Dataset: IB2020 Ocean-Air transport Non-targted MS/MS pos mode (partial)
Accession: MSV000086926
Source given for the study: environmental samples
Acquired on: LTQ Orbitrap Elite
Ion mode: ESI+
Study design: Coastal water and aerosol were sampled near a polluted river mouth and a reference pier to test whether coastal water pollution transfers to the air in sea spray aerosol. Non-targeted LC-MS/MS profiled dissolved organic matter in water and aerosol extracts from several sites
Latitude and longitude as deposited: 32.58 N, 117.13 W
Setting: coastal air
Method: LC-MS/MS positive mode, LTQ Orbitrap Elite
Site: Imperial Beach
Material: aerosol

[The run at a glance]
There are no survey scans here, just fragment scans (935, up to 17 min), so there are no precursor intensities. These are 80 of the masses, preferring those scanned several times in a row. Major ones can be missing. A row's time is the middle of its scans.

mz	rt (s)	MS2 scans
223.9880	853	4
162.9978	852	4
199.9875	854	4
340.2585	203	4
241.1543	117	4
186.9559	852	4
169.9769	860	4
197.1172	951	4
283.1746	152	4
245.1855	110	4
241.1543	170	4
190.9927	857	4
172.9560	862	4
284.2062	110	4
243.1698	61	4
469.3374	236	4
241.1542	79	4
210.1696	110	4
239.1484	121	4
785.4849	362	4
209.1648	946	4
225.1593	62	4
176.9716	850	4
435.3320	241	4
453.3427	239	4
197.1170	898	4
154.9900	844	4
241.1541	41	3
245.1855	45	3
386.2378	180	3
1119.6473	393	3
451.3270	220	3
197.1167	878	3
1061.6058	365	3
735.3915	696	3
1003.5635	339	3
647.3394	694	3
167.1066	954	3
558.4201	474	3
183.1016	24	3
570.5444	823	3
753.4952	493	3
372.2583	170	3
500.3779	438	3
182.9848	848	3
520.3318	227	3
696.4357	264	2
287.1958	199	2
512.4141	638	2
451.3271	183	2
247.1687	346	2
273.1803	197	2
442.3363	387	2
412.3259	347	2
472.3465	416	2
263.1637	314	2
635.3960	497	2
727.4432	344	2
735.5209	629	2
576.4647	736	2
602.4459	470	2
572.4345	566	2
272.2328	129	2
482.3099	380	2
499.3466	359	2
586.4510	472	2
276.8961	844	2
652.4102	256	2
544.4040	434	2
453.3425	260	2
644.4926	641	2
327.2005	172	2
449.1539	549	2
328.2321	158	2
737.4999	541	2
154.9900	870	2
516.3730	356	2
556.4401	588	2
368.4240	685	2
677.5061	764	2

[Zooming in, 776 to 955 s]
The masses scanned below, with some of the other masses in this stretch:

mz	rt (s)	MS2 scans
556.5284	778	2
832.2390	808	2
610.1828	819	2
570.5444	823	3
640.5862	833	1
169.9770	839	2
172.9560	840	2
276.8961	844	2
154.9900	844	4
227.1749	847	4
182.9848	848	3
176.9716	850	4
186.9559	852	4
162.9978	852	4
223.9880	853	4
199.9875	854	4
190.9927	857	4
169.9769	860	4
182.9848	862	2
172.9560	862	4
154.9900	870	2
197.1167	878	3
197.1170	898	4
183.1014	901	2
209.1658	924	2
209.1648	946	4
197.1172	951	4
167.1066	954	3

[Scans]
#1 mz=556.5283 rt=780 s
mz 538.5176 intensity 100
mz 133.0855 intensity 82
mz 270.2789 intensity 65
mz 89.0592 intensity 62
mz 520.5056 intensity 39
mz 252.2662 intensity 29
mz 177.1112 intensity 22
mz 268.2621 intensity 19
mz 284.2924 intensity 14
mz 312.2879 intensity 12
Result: A weak lead: Cer 34:0;O3, C34H69NO4, [M+H]+. (p = 0.85).
Peak formulas, by exact mass:
  268.2621 C17H34NO+
  270.2789 C17H36NO+
  312.2879 C19H38NO2+
  538.5176 C34H68NO3+ loss of H2O

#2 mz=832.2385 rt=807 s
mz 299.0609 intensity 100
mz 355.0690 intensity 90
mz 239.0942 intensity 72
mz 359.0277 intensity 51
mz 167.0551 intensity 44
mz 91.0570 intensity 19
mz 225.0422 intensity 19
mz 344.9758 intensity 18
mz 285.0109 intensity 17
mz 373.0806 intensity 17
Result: Likely siloxane background ion. (p = 0.95)

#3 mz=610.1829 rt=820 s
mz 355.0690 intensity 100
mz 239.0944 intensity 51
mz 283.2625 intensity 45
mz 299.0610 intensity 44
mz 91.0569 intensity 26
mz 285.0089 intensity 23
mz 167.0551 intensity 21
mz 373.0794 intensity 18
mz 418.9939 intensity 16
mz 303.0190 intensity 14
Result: Likely siloxane background ion. (p = 0.95)

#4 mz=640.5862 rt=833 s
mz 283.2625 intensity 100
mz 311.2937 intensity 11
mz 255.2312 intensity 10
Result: Best ion formula, uncertain: C39H78NO5+.
Peak formulas, by exact mass:
  255.2312 C16H31O2+
  283.2625 C18H35O2+
  311.2937 C20H39O2+

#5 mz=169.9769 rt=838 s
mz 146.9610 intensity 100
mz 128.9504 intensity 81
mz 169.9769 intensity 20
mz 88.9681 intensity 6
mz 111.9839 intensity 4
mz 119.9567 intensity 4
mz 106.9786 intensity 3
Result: Likely inorganic or metal-containing ion. (p = 0.80)

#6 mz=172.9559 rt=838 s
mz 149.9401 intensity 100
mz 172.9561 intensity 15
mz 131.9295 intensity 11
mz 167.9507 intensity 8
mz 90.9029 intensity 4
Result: Likely inorganic or metal-containing ion. (p = 0.80)

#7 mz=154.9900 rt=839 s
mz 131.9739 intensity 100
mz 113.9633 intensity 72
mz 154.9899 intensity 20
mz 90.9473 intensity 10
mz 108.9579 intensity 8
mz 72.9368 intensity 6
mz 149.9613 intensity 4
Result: Likely inorganic or metal-containing ion. (p = 0.80)

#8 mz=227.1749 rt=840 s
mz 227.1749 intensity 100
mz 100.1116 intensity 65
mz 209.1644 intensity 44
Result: C12H23N2O2+; most likely C12H22N2O2 as [M+H]+. No structure assigned. (p = 0.84).
Possible structures for C12H22N2O2 [M+H]+ (probability):
  1,8-diazacyclotetradecane-2,7-dione, O=C1CCCCC(=O)NCCCCCCN1 (0.44)
  other (0.56)
Peak formulas, by exact mass:
  100.1116 C6H14N+
  209.1644 C12H21N2O+ loss of H2O
  227.1749 C12H23N2O2+ precursor

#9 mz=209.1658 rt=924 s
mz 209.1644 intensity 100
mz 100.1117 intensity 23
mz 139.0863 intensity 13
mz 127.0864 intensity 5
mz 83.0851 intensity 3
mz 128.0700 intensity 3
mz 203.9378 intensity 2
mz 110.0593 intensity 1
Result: Fragments with one fitting formula: 139.0863 C7H11N2O+, 127.0864 C6H11N2O+, 110.0593 C6H8NO+, 100.1117 C6H14N+, 83.0851 C6H11+.

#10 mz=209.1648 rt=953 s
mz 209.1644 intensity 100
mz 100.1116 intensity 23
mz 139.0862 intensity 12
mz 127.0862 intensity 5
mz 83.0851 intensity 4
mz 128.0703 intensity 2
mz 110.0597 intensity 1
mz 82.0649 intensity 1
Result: C12H21N2O+; most likely C12H20N2O as [M+H]+. No structure assigned. (p = 0.90).
Peak formulas, by exact mass:
  83.0851 C6H11+
  100.1116 C6H14N+
  110.0597 C6H8NO+ loss of C6H13N
  127.0862 C6H11N2O+ loss of C6H10
  139.0862 C7H11N2O+ loss of C5H10
  209.1644 C12H21N2O+ precursor

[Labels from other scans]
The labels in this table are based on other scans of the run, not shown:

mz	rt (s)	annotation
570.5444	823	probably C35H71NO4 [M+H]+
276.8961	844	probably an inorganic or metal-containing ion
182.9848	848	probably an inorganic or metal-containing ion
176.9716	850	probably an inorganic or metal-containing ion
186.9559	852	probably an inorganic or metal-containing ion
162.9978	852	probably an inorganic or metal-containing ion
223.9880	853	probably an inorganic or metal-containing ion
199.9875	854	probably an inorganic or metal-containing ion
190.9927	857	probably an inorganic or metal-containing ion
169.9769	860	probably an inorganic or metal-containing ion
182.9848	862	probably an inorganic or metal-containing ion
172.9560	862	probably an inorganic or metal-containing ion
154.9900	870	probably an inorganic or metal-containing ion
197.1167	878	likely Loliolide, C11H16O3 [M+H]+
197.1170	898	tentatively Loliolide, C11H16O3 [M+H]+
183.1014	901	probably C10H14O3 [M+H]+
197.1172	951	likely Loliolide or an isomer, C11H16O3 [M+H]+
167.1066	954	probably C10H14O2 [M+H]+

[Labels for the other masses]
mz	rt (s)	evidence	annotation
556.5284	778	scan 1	tentatively Cer 34:0;O3, C34H69NO4 [M+H]+
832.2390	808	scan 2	probably a siloxane background ion
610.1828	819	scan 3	probably a siloxane background ion
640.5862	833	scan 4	tentatively C39H78NO5+
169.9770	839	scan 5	probably an inorganic or metal-containing ion
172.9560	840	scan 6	probably an inorganic or metal-containing ion
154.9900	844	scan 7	probably an inorganic or metal-containing ion
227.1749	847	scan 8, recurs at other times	probably C12H22N2O2 [M+H]+ (perhaps background, or a peak's tail)
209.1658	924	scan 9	no label
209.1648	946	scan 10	probably C12H20N2O [M+H]+